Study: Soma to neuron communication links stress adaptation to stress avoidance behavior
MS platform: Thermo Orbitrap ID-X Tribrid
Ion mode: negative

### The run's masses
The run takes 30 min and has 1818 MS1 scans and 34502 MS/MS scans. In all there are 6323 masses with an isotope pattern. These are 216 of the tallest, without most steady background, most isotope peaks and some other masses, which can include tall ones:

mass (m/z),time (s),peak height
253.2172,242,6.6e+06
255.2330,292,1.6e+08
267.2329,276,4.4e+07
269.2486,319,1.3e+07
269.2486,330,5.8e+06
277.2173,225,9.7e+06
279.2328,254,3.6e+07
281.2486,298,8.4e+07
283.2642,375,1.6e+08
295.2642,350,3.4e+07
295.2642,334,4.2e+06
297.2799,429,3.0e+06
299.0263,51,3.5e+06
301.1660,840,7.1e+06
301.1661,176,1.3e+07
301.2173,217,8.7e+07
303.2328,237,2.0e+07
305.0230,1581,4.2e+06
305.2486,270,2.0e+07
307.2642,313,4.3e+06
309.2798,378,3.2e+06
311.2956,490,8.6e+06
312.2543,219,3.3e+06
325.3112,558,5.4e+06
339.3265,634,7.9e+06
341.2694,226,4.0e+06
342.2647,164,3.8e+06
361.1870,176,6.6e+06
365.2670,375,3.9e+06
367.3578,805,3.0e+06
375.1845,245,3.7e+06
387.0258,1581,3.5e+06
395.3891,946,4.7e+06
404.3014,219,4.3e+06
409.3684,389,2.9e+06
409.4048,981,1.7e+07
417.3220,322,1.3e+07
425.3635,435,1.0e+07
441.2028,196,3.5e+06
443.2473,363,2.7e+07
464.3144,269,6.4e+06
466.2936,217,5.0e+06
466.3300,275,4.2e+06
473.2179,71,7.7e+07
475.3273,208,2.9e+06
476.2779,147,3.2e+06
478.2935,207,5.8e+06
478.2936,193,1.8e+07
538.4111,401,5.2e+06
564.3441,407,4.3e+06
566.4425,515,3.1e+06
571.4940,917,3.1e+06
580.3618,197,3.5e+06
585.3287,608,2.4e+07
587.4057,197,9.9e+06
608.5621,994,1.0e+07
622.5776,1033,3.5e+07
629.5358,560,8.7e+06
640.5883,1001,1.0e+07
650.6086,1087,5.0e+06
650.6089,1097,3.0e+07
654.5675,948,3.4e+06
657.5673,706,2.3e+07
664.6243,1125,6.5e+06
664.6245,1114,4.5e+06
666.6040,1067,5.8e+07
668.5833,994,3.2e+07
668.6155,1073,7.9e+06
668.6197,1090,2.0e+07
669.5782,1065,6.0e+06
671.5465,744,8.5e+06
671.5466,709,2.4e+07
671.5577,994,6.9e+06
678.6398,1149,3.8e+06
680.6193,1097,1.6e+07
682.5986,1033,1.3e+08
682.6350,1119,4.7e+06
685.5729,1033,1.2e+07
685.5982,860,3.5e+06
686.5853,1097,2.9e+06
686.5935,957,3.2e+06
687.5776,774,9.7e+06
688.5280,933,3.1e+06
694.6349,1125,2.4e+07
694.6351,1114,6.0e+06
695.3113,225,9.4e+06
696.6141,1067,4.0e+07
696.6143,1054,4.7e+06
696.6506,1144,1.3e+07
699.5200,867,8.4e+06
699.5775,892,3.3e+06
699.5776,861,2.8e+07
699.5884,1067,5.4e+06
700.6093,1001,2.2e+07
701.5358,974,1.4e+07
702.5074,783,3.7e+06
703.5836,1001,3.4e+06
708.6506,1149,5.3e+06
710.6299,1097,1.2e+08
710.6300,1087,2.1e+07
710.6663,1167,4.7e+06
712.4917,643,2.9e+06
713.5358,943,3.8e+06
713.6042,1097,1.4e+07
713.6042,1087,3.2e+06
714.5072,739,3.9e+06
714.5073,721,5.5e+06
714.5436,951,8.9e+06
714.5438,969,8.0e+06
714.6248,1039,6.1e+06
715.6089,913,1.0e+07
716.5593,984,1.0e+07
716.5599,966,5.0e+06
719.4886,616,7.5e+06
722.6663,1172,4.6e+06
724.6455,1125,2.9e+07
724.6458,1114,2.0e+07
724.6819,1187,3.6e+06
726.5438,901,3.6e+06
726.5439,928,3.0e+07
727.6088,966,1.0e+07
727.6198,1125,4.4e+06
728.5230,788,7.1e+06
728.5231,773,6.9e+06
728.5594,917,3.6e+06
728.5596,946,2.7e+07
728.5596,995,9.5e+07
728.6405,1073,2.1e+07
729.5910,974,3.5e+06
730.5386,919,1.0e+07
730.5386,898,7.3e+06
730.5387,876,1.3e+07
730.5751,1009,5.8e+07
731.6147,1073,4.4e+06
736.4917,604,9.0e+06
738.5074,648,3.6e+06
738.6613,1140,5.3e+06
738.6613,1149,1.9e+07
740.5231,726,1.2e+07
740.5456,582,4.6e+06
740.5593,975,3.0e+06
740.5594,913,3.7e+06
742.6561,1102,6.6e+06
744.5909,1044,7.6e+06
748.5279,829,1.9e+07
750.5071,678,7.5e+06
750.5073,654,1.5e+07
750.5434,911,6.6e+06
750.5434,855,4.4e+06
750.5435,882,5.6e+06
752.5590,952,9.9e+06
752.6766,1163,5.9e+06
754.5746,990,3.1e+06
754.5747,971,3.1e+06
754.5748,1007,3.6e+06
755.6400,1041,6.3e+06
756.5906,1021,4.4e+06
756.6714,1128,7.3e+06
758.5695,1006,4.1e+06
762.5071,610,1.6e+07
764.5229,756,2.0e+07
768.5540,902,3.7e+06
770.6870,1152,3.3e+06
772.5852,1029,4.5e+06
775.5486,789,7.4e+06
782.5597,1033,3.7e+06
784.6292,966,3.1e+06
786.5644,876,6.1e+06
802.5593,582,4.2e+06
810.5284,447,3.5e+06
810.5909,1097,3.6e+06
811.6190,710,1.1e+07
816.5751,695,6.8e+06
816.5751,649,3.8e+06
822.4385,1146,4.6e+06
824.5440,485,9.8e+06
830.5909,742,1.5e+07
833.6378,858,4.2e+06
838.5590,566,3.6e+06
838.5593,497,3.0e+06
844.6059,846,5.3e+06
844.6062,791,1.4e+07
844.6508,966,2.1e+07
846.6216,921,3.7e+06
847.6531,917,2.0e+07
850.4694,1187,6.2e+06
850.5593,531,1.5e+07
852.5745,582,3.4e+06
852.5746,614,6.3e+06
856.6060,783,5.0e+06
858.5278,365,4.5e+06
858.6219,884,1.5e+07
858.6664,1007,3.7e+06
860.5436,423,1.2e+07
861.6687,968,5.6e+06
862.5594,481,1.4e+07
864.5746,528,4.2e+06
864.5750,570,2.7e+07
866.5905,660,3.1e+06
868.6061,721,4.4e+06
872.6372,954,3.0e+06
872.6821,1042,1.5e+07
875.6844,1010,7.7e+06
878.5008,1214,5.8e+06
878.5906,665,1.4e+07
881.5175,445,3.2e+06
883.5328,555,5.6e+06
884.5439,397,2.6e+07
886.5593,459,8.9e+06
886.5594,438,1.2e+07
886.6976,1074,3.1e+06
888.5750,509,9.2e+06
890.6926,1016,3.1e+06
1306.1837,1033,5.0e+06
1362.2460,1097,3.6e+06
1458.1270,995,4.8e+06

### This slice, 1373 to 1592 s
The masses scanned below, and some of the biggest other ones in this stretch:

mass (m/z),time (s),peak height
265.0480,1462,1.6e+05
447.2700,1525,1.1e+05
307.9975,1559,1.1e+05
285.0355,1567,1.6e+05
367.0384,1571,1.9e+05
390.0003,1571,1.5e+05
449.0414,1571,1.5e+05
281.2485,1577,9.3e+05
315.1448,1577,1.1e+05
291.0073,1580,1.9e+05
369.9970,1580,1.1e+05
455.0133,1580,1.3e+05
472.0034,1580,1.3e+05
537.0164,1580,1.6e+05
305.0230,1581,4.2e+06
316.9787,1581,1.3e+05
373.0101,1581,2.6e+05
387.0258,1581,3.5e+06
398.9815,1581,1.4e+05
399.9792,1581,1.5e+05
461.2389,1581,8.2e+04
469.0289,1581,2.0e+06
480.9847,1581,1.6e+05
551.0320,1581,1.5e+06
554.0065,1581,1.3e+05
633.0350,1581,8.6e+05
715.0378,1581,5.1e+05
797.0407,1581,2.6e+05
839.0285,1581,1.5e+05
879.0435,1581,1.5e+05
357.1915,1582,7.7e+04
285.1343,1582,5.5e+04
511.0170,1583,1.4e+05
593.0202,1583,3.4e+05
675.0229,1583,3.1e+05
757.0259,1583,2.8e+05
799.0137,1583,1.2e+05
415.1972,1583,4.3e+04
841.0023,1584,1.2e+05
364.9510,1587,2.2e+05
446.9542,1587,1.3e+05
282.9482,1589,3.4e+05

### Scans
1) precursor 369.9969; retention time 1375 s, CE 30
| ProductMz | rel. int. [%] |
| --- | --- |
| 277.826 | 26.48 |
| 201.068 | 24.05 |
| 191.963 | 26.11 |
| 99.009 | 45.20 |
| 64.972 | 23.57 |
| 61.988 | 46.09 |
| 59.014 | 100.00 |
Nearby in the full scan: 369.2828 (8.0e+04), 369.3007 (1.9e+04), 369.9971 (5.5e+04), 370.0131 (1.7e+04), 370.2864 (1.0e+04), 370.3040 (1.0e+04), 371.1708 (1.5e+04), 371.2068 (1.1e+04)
Formula: undetermined. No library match. The spectrum may be mixed.

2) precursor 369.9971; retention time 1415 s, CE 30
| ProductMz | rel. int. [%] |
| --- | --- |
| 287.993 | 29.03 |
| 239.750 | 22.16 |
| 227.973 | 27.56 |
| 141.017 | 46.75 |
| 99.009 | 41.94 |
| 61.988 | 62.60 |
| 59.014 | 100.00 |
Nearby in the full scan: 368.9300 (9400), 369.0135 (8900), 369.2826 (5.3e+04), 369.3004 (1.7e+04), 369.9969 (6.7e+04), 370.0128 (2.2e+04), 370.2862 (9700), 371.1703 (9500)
Reads as magnesium adduct ion (MgC16H9NO6Cl-). The spectrum may be mixed.

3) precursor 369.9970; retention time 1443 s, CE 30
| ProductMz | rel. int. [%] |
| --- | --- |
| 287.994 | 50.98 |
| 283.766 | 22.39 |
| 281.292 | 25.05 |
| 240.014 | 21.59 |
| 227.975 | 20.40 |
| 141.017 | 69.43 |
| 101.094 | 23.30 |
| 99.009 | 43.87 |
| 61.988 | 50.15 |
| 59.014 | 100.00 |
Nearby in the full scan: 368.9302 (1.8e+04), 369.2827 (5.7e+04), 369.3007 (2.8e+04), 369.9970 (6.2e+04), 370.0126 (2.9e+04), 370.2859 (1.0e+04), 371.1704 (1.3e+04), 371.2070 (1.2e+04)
Reads as magnesium adduct ion (MgC16H9NO6Cl-). The spectrum may be mixed.

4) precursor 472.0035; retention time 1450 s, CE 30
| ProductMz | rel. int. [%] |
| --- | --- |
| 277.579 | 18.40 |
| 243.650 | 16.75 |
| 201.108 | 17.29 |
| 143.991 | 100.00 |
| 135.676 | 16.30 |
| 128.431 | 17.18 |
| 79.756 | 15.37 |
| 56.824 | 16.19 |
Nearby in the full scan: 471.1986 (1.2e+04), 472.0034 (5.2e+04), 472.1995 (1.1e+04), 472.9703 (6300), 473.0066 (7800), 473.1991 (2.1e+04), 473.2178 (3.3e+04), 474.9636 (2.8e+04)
Reads as salt cluster ion (C10H15NO13Na5-). This scan alone may not settle the call.

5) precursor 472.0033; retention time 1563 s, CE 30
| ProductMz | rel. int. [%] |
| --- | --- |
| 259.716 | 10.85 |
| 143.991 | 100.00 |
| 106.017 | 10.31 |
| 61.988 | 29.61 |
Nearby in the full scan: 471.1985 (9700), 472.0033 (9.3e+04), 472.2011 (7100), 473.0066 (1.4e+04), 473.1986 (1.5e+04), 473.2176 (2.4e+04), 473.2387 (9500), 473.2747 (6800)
Reads as salt cluster ion (C10H15NO13Na5-).

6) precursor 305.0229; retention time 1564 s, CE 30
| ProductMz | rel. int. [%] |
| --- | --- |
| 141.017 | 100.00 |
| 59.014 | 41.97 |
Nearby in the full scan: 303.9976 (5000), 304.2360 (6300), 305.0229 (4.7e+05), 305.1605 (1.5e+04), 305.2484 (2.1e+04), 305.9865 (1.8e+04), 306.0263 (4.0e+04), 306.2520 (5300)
Reads as salt cluster ion (C8H12O8Na3-).

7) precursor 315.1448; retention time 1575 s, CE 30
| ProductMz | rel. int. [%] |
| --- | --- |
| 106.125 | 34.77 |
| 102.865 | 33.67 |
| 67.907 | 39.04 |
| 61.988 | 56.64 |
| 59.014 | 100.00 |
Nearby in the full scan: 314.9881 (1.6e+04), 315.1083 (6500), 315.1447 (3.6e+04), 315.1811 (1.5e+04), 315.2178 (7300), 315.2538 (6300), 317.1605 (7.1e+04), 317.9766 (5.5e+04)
Ion formula probably C15H23O7-. This scan alone may not settle the call. Much of the strong signal is not assigned to this ion. The spectrum may be mixed.

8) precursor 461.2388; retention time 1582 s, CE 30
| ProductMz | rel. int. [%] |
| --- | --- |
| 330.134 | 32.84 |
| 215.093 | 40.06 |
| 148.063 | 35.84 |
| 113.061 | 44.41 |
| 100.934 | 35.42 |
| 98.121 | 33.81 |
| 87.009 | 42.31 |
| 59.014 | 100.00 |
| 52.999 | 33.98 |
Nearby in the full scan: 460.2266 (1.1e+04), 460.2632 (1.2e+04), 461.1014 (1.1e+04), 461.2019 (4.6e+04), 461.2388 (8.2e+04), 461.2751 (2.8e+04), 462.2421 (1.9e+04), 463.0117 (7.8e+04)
Ion formula C22H37O10-; adduct and structure open.
Assigned peaks: 215.093: C10H15O5- | 113.061: C6H9O2- | 87.009: C3H3O3- | 59.014: C2H3O2-

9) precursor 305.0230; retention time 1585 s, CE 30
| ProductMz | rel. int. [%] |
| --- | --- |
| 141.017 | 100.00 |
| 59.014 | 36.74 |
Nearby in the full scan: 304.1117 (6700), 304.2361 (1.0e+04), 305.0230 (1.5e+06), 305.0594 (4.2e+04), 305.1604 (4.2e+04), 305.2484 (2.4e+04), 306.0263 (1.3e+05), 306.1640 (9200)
Reads as salt cluster ion (C8H12O8Na3-).

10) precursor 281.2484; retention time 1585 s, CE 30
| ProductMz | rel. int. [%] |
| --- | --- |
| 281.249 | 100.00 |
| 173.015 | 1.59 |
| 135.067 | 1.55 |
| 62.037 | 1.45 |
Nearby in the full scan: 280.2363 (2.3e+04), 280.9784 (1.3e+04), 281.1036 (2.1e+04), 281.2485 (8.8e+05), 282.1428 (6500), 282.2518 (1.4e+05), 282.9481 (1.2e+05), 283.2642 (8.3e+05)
Ion formula probably C18H33O2-. This scan alone may not settle the call.

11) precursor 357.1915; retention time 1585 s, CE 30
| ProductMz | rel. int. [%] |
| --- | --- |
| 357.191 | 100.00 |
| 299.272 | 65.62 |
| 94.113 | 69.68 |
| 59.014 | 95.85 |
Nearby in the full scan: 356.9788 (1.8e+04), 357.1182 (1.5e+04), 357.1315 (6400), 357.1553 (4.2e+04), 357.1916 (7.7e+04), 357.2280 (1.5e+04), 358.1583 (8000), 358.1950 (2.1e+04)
Ion formula probably C18H29O7-. The spectrum may be mixed.

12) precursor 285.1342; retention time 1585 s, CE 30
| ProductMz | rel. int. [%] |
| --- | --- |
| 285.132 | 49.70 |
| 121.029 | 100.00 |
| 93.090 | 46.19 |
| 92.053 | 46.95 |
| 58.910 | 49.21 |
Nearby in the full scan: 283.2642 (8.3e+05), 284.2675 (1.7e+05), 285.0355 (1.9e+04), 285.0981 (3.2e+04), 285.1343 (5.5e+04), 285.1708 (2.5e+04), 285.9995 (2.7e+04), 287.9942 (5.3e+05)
Ion formula probably C14H21O6-. The spectrum may be mixed.

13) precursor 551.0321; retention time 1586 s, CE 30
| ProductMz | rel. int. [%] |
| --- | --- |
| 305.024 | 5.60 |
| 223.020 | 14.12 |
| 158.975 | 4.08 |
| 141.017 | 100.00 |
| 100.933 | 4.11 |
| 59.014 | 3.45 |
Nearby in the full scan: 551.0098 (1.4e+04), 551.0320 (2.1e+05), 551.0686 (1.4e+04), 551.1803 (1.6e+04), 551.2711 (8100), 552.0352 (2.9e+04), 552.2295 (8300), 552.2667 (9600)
Reads as salt cluster ion (C14H21O14Na6-).

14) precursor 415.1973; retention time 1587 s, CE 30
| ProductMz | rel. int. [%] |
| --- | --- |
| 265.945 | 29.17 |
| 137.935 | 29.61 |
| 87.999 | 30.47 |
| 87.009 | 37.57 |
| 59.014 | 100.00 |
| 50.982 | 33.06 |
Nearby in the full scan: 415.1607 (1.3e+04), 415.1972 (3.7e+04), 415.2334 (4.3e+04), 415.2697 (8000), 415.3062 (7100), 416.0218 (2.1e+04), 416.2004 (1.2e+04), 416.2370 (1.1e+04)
Ion formula C20H31O9-; adduct and structure open. This scan alone may not settle the call. The spectrum may be mixed.
Assigned peaks: 87.009: C3H3O3- | 59.014: C2H3O2-

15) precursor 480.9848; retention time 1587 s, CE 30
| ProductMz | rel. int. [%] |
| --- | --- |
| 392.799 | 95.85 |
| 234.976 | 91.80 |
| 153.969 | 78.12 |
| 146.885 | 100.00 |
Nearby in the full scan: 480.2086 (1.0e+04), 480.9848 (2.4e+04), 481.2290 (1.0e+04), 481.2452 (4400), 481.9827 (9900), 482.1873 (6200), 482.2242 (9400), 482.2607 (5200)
Reads as inorganic or metal-containing ion. The spectrum may be mixed.

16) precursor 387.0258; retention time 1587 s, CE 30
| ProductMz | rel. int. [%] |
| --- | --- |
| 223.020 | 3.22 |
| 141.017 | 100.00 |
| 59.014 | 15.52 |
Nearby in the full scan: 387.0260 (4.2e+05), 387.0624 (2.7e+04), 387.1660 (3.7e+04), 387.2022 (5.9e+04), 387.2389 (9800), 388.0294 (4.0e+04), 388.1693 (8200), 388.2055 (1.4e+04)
Reads as salt cluster ion (C10H15O10Na4-).

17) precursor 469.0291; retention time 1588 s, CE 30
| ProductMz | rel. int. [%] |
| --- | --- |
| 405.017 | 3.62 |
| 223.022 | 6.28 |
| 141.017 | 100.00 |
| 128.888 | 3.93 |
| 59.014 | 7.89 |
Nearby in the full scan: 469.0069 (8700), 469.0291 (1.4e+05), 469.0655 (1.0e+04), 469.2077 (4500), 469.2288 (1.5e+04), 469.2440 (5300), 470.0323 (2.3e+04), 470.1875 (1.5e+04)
Reads as salt cluster ion (C12H18O12Na5-).

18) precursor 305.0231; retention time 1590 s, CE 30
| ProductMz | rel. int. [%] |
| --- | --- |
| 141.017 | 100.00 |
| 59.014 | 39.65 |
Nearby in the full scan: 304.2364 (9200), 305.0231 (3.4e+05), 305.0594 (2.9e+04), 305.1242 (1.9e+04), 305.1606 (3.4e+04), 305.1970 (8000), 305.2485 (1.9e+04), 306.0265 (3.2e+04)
Reads as salt cluster ion (C8H12O8Na3-). This scan alone may not settle the call.

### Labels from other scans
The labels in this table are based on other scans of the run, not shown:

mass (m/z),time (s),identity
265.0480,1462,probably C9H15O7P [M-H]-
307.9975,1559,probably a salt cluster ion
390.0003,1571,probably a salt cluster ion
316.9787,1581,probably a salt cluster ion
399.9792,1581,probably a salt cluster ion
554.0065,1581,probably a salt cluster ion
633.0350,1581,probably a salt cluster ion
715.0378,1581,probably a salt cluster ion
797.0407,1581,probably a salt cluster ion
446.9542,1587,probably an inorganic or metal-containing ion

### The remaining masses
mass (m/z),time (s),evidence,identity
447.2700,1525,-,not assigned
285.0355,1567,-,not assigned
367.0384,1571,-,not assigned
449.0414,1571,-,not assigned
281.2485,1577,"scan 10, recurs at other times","tentatively C18H33O2- (perhaps background, or a peak's tail)"
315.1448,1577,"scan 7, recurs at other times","tentatively C15H23O7- (the spectrum may be mixed) (perhaps background, or a peak's tail)"
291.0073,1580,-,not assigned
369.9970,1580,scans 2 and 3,probably a magnesium adduct ion
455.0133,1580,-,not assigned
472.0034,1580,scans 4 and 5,probably a salt cluster ion
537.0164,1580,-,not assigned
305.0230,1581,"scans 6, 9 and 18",probably a salt cluster ion
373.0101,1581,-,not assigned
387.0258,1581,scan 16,probably a salt cluster ion
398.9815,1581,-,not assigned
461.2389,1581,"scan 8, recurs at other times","C22H37O10- (perhaps background, or a peak's tail)"
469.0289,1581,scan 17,probably a salt cluster ion
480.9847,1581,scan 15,probably an inorganic or metal-containing ion
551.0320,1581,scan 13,probably a salt cluster ion
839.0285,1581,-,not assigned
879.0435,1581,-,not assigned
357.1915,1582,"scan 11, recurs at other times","tentatively C18H29O7- (the spectrum may be mixed) (perhaps background, or a peak's tail)"
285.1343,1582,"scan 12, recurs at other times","tentatively C14H21O6- (the spectrum may be mixed) (perhaps background, or a peak's tail)"
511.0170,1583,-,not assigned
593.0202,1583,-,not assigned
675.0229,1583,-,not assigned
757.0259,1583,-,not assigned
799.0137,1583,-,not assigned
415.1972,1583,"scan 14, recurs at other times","probably C20H31O9- (the spectrum may be mixed) (perhaps background, or a peak's tail)"
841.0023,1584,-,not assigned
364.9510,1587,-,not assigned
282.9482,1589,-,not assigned